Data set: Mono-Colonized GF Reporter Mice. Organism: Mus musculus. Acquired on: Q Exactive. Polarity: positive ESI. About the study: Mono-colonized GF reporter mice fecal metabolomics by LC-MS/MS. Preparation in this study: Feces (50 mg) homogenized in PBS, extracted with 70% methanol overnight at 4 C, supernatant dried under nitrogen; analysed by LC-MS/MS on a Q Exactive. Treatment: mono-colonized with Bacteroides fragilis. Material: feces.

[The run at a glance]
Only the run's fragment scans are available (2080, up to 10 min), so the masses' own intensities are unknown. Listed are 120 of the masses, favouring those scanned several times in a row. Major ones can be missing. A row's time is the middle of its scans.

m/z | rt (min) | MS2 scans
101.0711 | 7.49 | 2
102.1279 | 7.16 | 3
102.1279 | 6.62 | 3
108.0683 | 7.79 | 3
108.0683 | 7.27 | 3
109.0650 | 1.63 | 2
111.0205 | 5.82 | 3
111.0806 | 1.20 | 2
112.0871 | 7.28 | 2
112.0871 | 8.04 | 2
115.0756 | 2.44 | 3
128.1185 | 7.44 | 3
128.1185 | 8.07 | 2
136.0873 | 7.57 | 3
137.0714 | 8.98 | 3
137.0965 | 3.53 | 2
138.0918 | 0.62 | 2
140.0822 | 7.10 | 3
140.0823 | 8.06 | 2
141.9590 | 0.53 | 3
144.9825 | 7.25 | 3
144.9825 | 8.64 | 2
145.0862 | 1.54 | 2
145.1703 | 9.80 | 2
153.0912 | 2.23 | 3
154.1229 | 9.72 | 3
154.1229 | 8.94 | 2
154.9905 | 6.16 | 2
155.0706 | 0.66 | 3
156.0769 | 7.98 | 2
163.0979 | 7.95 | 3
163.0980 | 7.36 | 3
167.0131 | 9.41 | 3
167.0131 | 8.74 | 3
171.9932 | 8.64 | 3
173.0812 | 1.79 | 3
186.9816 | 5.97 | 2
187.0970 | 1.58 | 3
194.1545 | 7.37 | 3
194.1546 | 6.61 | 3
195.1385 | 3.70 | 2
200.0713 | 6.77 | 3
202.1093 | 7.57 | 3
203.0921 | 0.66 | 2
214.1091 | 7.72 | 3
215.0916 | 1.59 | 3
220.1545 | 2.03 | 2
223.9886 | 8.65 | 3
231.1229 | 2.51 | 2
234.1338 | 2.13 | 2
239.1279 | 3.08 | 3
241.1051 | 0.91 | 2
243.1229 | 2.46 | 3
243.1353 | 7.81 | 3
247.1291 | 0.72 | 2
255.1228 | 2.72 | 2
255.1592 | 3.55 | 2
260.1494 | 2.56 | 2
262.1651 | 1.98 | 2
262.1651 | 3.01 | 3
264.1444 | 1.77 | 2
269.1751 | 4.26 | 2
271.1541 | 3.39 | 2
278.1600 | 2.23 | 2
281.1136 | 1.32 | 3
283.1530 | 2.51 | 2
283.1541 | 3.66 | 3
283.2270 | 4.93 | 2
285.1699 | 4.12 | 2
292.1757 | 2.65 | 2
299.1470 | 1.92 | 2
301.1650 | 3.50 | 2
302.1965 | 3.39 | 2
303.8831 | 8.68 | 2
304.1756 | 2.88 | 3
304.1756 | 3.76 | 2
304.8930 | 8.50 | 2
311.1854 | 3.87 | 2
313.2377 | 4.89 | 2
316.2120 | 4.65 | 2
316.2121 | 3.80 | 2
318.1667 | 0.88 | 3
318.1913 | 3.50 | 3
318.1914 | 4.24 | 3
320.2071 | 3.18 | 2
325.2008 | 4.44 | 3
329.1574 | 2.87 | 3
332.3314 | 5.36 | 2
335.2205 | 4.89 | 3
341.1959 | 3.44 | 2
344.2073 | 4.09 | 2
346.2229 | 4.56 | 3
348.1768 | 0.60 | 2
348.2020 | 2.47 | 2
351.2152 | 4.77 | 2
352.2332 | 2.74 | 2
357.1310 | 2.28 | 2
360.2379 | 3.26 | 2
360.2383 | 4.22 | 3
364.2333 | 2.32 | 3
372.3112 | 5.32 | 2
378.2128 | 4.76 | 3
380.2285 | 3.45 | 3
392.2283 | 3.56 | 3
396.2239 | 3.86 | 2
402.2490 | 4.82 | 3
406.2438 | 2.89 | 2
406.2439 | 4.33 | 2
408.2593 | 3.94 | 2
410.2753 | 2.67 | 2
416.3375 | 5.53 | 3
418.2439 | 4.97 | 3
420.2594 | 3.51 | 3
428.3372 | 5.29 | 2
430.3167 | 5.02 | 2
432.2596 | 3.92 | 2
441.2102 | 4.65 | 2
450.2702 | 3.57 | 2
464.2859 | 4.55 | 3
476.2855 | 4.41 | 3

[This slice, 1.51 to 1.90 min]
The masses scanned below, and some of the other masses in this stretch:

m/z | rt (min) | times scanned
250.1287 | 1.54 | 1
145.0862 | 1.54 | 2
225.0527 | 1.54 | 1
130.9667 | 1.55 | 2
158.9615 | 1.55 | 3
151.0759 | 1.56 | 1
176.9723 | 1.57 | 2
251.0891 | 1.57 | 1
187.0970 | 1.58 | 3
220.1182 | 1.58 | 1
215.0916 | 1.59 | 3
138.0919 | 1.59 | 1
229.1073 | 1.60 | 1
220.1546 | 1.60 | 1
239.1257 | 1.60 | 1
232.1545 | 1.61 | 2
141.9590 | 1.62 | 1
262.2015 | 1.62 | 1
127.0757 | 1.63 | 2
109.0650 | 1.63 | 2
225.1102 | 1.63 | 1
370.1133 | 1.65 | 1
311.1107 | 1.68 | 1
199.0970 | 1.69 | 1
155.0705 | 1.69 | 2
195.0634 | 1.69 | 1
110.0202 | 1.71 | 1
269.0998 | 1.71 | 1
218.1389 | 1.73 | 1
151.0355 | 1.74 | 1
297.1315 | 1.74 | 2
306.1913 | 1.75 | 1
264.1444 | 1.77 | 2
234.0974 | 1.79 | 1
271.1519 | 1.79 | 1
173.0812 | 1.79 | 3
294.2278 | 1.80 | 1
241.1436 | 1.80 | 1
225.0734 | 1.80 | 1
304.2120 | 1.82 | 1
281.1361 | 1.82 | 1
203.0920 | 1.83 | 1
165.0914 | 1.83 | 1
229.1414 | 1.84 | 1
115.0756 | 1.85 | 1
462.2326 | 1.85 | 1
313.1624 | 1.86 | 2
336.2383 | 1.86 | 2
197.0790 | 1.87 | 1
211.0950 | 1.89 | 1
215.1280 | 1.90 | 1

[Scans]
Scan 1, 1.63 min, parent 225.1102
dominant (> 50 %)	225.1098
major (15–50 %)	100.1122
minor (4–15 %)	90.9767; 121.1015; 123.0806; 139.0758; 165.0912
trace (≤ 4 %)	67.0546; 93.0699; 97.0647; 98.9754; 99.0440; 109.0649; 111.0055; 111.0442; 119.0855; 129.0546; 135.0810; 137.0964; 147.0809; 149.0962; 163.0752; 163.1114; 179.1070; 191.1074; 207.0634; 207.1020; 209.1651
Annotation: Likely formula C10H18O4 ([M+Na]+, ion C10H18NaO4+). Another ion of the same compound would help confirm this.
Peaks: 225.1098 C10H18NaO4+ precursor | 165.0912 C10H13O2+ | 149.0962 C10H13O+ | 147.0809 C10H11O+ | 139.0758 C8H11O2+ | 135.0810 C9H11O+ | 129.0546 C6H9O3+ | 119.0855 C9H11+ | 111.0442 C6H7O2+ | 111.0055 C3H4NaO3+ | 109.0649 C7H9O+ | 99.0440 C5H7O2+ | 97.0647 C6H9O+ | 93.0699 C7H9+ | 67.0546 C5H7+

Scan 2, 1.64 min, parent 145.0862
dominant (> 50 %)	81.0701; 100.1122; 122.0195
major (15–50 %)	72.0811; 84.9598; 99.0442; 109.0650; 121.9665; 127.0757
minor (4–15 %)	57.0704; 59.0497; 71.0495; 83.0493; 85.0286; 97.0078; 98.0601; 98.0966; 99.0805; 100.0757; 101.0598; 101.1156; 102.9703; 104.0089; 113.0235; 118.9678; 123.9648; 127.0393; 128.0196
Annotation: Likely formula C7H12O3 ([M+H]+, ion C7H13O3+). Some main peaks are unassigned, so the spectrum may be mixed.

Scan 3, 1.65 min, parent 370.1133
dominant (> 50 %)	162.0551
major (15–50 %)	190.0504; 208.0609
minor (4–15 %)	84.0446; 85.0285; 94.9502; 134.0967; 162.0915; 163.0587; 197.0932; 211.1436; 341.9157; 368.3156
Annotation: Likely formula C16H19NO9 ([M+H]+, ion C16H20NO9+). This scan alone may not settle the call.
Ranked candidates for C16H19NO9 [M+H]+: 13% 7-hydroxy-2-oxindole-3-acetic acid beta-glucoside, O=C(O)CC1C(=O)Nc2c(OC3OC(CO)C(O)C(O)C3O)cccc21 | 87% none of these
Peaks: 208.0609 C10H10NO4+ | 190.0504 C10H8NO3+ | 162.0915 C10H12NO+ | 162.0551 C9H8NO2+ | 134.0967 C9H12N+ | 85.0285 C4H5O2+ | 84.0446 C4H6NO+

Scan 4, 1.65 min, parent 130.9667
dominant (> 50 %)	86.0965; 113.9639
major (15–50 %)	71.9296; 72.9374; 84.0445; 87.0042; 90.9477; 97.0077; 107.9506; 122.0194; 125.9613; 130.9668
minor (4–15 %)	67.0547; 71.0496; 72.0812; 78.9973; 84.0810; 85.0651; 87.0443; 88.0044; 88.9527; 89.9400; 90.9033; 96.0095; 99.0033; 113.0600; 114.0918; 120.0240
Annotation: Probably not a sample metabolite as such: iron adduct ion, FeC2H5NO2+.

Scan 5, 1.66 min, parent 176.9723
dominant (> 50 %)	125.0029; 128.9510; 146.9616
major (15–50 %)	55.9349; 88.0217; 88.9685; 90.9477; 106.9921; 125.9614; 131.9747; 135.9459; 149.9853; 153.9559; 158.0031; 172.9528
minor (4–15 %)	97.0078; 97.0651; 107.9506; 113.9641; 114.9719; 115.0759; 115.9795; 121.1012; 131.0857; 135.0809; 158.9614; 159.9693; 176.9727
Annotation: Reads as inorganic or metal-containing ion.

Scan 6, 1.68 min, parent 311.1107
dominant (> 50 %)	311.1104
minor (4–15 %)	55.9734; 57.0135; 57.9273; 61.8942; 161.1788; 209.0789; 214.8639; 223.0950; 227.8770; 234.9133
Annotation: Best ion formula, uncertain: C13H20NaO7+. Another ion of the same compound would help confirm this.

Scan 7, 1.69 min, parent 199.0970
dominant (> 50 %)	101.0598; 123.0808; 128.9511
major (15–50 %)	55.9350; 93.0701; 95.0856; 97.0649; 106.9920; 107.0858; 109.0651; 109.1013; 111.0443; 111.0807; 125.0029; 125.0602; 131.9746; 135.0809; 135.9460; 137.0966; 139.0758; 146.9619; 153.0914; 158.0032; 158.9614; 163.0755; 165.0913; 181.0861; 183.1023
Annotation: Likely formula C10H14O4 ([M+H]+, ion C10H15O4+). This scan alone may not settle the call.
Ranked candidates for C10H14O4 [M+H]+: 6% CC1(C)OOC2(O)C1=CCC1(C)OC12 | 5% CC1C2OC3(C)CC(=O)C1CC3(O)O2 | 3% 4,4,7a-trimethyl-4a,5-dihydro-3H-furo[3,4-b]pyran-2,7-dione, CC1(C)CC(=O)OC2(C)C(=O)OCC12 | 86% none of these
Peaks: 181.0861 C10H13O3+ | 163.0755 C10H11O2+ | 153.0914 C9H13O2+ | 139.0758 C8H11O2+ | 135.0809 C9H11O+ | 125.0602 C7H9O2+ | 111.0807 C7H11O+ | 111.0443 C6H7O2+ | 109.1013 C8H13+ | 109.0651 C7H9O+ | 107.0858 C8H11+ | 101.0598 C5H9O2+ | 97.0649 C6H9O+ | 95.0856 C7H11+ | 93.0701 C7H9+

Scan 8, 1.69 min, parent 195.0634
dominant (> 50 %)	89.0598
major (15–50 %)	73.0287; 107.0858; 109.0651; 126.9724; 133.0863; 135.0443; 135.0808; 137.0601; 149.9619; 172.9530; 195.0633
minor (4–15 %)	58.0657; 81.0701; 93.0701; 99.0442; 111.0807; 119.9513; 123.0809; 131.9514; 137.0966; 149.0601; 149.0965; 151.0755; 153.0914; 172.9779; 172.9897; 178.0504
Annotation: Best ion formula, uncertain: C8H12NaO4+. This spectrum alone may not be enough to confirm it.
Peaks: 195.0633 C8H12NaO4+ precursor | 137.0601 C8H9O2+ | 135.0443 C8H7O2+ | 111.0807 C7H11O+ | 109.0651 C7H9O+ | 99.0442 C5H7O2+ | 93.0701 C7H9+ | 89.0598 C4H9O2+ | 81.0701 C6H9+ | 73.0287 C3H5O2+

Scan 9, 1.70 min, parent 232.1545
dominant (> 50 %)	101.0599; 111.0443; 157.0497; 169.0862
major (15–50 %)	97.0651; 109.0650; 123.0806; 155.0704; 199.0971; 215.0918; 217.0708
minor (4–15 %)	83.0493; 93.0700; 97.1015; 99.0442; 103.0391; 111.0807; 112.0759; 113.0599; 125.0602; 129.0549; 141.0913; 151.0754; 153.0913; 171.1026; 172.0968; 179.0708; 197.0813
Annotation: Likely formula C11H18O4 ([M+NH4]+, ion C11H22NO4+).
Peaks: 172.0968 C8H14NO3+ | 171.1026 C9H15O3+ | 169.0862 C9H13O3+ | 155.0704 C8H11O3+ | 153.0913 C9H13O2+ | 151.0754 C9H11O2+ | 141.0913 C8H13O2+ | 129.0549 C6H9O3+ | 125.0602 C7H9O2+ | 113.0599 C6H9O2+ | 111.0807 C7H11O+ | 111.0443 C6H7O2+ | 109.0650 C7H9O+ | 103.0391 C4H7O3+ | 101.0599 C5H9O2+ | 99.0442 C5H7O2+ | 97.1015 C7H13+ | 97.0651 C6H9O+ | 93.0700 C7H9+ | 83.0493 C5H7O+

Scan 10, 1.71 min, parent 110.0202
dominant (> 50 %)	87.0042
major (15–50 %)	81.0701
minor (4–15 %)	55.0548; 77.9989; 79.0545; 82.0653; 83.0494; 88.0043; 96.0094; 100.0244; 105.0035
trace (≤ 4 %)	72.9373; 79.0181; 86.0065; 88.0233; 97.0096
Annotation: Reads as inorganic or metal-containing ion.

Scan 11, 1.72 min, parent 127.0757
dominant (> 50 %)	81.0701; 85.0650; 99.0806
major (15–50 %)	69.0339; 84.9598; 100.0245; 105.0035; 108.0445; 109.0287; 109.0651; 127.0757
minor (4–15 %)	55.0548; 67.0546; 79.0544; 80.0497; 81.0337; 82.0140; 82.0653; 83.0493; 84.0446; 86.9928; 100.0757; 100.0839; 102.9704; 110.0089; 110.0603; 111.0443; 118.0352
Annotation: Likely formula C7H10O2 ([M+H]+, ion C7H11O2+).
Ranked candidates for C7H10O2 [M+H]+: 9% 2-methyl-5-oxohex-2-enal, CC(=O)CC=C(C)C=O | 3% 6-oxohept-3-enal, CC(=O)CC=CCC=O | 88% none of these
Peaks: 127.0757 C7H11O2+ precursor | 111.0443 C6H7O2+ | 109.0651 C7H9O+ | 99.0806 C6H11O+ | 85.0650 C5H9O+ | 83.0493 C5H7O+ | 81.0701 C6H9+ | 81.0337 C5H5O+ | 79.0544 C6H7+ | 69.0339 C4H5O+ | 67.0546 C5H7+ | 55.0548 C4H7+

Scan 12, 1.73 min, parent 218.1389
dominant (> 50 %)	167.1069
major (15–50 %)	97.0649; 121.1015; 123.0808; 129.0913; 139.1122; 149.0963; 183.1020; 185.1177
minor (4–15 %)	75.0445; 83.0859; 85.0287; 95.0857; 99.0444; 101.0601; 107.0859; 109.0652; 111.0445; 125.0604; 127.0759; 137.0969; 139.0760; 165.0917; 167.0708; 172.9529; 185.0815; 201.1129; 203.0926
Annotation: Composition C10H20NO4+; not identified further.
Peaks: 201.1129 C10H17O4+ | 183.1020 C10H15O3+ | 165.0917 C10H13O2+ | 139.1122 C9H15O+ | 139.0760 C8H11O2+ | 129.0913 C7H13O2+ | 127.0759 C7H11O2+ | 125.0604 C7H9O2+ | 111.0445 C6H7O2+ | 109.0652 C7H9O+ | 107.0859 C8H11+ | 101.0601 C5H9O2+ | 99.0444 C5H7O2+ | 97.0649 C6H9O+ | 95.0857 C7H11+ | 85.0287 C4H5O2+ | 83.0859 C6H11+ | 75.0445 C3H7O2+

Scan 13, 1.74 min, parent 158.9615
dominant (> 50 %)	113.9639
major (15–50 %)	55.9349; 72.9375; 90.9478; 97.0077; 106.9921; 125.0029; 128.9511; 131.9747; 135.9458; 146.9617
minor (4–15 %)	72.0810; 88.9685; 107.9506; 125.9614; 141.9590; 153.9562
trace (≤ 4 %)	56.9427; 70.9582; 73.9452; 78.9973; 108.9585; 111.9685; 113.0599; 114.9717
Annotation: Reads as salt cluster ion.

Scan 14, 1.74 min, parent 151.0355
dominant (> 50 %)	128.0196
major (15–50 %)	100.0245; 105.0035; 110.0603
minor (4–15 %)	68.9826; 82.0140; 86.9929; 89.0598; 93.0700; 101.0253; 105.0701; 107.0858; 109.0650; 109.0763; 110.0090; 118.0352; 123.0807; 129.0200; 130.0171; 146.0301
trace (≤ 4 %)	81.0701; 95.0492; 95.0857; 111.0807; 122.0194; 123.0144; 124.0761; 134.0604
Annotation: Probably not a sample metabolite as such: magnesium adduct ion, MgC5H7N2O2+.

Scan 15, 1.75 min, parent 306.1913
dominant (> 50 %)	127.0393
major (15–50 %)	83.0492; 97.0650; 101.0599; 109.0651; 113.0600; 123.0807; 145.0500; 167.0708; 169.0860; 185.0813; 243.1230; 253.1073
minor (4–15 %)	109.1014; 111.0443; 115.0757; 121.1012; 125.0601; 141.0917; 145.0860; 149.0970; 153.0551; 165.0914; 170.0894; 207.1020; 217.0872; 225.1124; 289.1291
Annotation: Likely formula C14H24O6 ([M+NH4]+, ion C14H28NO6+).
Peaks: 243.1230 C12H19O5+ | 225.1124 C12H17O4+ | 207.1020 C12H15O3+ | 167.0708 C9H11O3+ | 165.0914 C10H13O2+ | 153.0551 C8H9O3+ | 149.0970 C10H13O+ | 145.0860 C7H13O3+ | 145.0500 C6H9O4+ | 141.0917 C8H13O2+ | 127.0393 C6H7O3+ | 125.0601 C7H9O2+ | 115.0757 C6H11O2+ | 113.0600 C6H9O2+ | 111.0443 C6H7O2+ | 109.1014 C8H13+ | 109.0651 C7H9O+ | 101.0599 C5H9O2+ | 97.0650 C6H9O+ | 83.0492 C5H7O+

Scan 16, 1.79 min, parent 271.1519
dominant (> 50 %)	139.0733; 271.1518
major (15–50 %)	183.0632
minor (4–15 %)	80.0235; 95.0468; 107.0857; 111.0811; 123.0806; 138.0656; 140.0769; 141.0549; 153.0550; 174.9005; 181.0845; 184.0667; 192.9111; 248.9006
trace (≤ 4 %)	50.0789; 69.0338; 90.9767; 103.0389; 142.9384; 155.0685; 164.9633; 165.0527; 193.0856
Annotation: Fragments with one fitting formula: 107.0857 C8H11+. Candidate ion formulas, none certain: C12H24NaO5+, score 0.08.

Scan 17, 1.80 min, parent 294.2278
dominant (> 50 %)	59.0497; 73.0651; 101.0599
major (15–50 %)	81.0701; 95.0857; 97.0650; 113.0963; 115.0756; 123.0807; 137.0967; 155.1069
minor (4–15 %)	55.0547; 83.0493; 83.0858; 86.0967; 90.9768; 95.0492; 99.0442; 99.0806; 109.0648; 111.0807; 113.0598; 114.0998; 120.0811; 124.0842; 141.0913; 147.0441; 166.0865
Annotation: Likely formula C14H28O5 ([M+NH4]+, ion C14H32NO5+).
Peaks: 155.1069 C9H15O2+ | 141.0913 C8H13O2+ | 115.0756 C6H11O2+ | 113.0963 C7H13O+ | 113.0598 C6H9O2+ | 111.0807 C7H11O+ | 109.0648 C7H9O+ | 101.0599 C5H9O2+ | 99.0806 C6H11O+ | 99.0442 C5H7O2+ | 97.0650 C6H9O+ | 95.0857 C7H11+ | 95.0492 C6H7O+ | 83.0858 C6H11+ | 83.0493 C5H7O+ | 81.0701 C6H9+ | 73.0651 C4H9O+ | 59.0497 C3H7O+ | 55.0547 C4H7+

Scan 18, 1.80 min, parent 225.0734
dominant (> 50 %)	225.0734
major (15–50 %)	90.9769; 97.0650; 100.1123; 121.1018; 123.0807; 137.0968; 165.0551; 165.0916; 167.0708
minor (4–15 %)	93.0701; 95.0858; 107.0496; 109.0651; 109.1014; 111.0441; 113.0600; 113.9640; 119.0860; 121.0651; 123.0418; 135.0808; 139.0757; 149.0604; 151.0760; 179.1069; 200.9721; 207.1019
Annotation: Best ion formula, uncertain: C9H14NaO5+.
Peaks: 225.0734 C9H14NaO5+ precursor | 167.0708 C9H11O3+ | 165.0551 C9H9O3+ | 151.0760 C9H11O2+ | 149.0604 C9H9O2+ | 139.0757 C8H11O2+ | 123.0418 C5H8NaO2+ | 121.0651 C8H9O+ | 113.0600 C6H9O2+ | 111.0441 C6H7O2+ | 109.0651 C7H9O+ | 107.0496 C7H7O+ | 97.0650 C6H9O+ | 95.0858 C7H11+ | 93.0701 C7H9+

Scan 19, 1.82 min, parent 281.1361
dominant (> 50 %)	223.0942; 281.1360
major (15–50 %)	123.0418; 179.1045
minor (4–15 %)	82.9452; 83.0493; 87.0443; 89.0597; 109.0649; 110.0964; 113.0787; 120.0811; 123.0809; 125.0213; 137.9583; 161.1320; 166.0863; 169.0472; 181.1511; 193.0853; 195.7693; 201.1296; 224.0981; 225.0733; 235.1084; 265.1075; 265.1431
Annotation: Precursor loses C4H8 to 225.0733. Fragments with one fitting formula: 120.0811 C8H10N+, 110.0964 C7H12N+, 109.0649 C7H9O+, 89.0597 C4H9O2+, 87.0443 C4H7O2+, 83.0493 C5H7O+.

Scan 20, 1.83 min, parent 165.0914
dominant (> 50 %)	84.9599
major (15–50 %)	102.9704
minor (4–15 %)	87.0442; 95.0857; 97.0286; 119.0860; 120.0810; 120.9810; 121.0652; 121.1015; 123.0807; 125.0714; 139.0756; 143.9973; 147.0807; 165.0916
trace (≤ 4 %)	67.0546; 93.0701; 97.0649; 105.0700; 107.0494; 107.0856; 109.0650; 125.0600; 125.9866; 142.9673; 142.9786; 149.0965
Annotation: Composition C10H13O2+; not identified further. Some main peaks are unassigned, so the spectrum may be mixed.

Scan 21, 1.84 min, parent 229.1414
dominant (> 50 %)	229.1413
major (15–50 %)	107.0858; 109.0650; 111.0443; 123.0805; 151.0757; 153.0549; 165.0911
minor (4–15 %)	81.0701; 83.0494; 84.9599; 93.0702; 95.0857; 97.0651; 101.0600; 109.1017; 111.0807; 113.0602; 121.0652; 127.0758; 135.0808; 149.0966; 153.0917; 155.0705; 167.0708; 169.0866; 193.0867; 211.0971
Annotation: Fragments with one fitting formula: 169.0866 C9H13O3+, 155.0705 C8H11O3+, 153.0917 C9H13O2+.

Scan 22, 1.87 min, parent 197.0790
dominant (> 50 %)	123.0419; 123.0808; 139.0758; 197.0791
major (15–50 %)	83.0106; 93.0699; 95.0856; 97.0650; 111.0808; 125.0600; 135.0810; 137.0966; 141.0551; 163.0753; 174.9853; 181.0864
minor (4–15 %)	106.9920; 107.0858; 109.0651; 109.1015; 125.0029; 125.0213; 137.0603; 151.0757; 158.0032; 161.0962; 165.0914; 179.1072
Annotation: Best ion formula, uncertain: C8H14NaO4+. Another ion of the same compound would help confirm this.
Peaks: 197.0791 C8H14NaO4+ precursor | 141.0551 C7H9O3+ | 139.0758 C8H11O2+ | 137.0603 C8H9O2+ | 125.0600 C7H9O2+ | 125.0213 C4H6NaO3+ | 123.0419 C5H8NaO2+ | 111.0808 C7H11O+ | 109.0651 C7H9O+ | 97.0650 C6H9O+ | 95.0856 C7H11+ | 93.0699 C7H9+ | 83.0106 C2H4NaO2+

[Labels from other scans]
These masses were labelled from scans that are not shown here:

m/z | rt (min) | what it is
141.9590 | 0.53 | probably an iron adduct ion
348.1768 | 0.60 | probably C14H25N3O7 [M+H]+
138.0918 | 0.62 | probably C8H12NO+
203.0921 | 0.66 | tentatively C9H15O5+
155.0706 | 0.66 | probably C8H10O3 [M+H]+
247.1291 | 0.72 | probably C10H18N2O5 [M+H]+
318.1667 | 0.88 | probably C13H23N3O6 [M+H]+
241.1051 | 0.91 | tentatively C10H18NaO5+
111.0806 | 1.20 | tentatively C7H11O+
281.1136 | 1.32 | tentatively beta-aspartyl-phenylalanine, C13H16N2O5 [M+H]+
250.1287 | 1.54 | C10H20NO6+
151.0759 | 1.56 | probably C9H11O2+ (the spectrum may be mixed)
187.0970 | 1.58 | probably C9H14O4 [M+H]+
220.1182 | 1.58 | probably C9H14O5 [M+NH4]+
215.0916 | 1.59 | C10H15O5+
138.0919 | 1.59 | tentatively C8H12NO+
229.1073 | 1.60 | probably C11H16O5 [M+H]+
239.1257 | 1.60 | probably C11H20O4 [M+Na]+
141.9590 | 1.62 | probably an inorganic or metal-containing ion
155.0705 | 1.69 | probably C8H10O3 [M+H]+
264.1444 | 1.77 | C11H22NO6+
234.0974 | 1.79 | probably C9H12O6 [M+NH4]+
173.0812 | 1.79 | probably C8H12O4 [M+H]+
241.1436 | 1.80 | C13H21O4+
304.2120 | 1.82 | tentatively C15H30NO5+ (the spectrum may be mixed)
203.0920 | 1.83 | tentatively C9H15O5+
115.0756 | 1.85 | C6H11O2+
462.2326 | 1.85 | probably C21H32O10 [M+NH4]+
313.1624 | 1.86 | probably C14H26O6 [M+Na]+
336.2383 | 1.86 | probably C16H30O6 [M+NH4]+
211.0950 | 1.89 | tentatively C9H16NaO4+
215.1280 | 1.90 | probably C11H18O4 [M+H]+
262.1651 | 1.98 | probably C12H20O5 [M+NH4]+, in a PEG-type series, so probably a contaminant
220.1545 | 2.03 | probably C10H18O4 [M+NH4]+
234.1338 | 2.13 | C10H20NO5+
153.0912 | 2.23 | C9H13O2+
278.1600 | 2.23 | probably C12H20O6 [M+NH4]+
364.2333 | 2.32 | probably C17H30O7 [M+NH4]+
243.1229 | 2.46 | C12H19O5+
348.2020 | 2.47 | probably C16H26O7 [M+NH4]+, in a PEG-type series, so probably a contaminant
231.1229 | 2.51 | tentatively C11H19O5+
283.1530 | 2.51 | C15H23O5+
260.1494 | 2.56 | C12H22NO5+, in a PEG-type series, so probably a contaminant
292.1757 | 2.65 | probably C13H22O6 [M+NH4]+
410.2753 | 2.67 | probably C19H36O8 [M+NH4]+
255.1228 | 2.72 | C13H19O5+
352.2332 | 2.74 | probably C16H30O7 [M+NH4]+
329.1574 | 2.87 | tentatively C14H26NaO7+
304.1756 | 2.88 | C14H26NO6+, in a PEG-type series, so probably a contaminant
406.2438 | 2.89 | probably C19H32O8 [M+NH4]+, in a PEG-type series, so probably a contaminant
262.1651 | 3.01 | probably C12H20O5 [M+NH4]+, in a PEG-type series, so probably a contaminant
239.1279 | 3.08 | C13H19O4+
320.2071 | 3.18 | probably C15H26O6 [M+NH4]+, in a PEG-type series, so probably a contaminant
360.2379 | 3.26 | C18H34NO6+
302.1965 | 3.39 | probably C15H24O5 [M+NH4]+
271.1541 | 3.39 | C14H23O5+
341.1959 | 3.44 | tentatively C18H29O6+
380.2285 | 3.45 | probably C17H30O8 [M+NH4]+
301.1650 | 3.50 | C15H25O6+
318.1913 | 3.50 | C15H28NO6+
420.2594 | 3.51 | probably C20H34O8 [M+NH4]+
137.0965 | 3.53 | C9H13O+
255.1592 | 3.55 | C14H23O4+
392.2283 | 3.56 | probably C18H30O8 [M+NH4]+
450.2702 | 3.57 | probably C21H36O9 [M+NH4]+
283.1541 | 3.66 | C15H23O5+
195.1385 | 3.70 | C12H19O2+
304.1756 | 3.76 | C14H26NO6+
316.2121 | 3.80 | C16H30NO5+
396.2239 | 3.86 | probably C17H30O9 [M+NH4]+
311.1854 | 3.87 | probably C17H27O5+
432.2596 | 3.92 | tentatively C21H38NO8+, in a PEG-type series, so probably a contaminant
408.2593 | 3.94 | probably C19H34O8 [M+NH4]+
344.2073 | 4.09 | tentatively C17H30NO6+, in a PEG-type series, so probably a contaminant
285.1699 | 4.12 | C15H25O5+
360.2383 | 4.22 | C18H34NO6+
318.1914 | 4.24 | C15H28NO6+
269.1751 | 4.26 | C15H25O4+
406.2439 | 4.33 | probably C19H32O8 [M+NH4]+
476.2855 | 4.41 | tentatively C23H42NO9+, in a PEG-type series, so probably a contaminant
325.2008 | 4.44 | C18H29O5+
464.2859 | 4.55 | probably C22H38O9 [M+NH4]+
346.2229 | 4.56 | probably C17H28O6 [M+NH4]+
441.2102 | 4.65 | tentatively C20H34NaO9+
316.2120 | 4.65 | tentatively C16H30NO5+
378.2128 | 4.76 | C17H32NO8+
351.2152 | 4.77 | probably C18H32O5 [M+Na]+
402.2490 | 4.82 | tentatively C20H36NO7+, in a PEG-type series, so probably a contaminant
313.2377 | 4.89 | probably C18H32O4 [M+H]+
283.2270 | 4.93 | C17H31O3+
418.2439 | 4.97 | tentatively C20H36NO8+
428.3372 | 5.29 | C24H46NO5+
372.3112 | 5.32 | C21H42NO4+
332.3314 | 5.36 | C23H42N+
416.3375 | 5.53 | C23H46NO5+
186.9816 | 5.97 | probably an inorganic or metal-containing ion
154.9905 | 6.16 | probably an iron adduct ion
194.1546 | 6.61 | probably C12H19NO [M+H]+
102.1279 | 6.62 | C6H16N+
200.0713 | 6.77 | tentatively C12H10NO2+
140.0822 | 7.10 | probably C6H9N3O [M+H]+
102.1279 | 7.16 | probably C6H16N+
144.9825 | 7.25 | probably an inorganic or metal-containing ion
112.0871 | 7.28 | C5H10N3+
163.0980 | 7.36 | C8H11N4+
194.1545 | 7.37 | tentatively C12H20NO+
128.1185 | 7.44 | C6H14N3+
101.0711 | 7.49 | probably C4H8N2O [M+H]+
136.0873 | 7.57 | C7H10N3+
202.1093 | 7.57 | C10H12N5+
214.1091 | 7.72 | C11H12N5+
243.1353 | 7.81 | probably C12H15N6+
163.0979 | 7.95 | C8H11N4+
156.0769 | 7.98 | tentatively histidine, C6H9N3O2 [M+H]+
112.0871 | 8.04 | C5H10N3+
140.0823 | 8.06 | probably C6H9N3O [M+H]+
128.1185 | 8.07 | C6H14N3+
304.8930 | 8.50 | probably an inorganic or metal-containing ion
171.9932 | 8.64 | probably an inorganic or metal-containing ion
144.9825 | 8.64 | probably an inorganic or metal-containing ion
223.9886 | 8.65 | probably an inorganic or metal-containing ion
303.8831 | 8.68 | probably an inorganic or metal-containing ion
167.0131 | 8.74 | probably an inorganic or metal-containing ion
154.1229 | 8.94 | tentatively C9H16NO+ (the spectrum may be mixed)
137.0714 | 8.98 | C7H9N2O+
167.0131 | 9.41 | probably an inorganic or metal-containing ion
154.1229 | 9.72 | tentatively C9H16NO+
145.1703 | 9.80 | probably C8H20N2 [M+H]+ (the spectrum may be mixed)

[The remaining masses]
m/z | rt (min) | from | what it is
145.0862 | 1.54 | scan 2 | probably C7H12O3 [M+H]+ (the spectrum may be mixed)
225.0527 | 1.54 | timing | probably [M+K]+ of the molecule that gives 187.0970 (C9H14O4)
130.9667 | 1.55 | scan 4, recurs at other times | probably an iron adduct ion (perhaps background, or a peak's tail)
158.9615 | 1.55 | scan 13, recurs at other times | probably a salt cluster ion (perhaps background, or a peak's tail)
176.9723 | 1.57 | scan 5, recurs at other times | probably an inorganic or metal-containing ion (perhaps background, or a peak's tail)
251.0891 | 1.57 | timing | probably [M+Na]+ of the molecule that gives 229.1073 (C11H16O5)
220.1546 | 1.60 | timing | probably [M+NH4]+ of the molecule that gives 225.1102 (C10H18O4)
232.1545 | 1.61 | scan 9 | probably C11H18O4 [M+NH4]+
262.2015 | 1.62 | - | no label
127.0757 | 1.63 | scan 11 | probably C7H10O2 [M+H]+
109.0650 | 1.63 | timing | probably [M+H-H2O]+ of the molecule that gives 127.0757 (C7H10O2)
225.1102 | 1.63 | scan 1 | probably C10H18O4 [M+Na]+
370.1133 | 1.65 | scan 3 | probably C16H19NO9 [M+H]+
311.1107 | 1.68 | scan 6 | tentatively C13H20NaO7+
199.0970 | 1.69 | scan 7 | probably C10H14O4 [M+H]+
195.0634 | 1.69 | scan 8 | tentatively C8H12NaO4+
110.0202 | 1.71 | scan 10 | probably an inorganic or metal-containing ion
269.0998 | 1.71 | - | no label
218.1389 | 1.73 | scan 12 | C10H20NO4+, in a PEG-type series, so probably a contaminant
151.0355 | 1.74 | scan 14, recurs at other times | probably a magnesium adduct ion (perhaps background, or a peak's tail)
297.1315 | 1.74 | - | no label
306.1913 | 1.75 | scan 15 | probably C14H24O6 [M+NH4]+, in a PEG-type series, so probably a contaminant
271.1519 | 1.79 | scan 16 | no label
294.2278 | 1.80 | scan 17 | probably C14H28O5 [M+NH4]+
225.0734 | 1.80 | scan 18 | tentatively C9H14NaO5+
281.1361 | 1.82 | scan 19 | no label
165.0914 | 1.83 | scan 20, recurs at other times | probably C10H13O2+ (the spectrum may be mixed) (perhaps background, or a peak's tail)
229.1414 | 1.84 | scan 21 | no label
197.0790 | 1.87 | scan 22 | tentatively C8H14NaO4+
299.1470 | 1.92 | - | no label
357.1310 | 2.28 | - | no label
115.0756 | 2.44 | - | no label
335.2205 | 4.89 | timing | probably [M+Na]+ of the molecule that gives 313.2377 (C18H32O4)
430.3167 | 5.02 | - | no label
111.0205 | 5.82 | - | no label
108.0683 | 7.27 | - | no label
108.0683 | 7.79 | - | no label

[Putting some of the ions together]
- At 1.58 min, 2 masses probably come from one molecule, C9H14O4: 187.0970 [M+H]+ and 225.0527 [M+K]+.
- At 1.60 min, 2 masses probably come from one molecule, C11H16O5: 229.1073 [M+H]+ and 251.0891 [M+Na]+.
- At 1.63 min, 2 masses probably come from one molecule, C7H10O2: 127.0757 [M+H]+ and 109.0650 [M+H-H2O]+.
- At 1.63 min, 2 masses probably come from one molecule, C10H18O4: 225.1102 [M+Na]+ and 220.1546 [M+NH4]+.
- At 4.89 min, 2 masses probably come from one molecule, C18H32O4: 313.2377 [M+H]+ and 335.2205 [M+Na]+.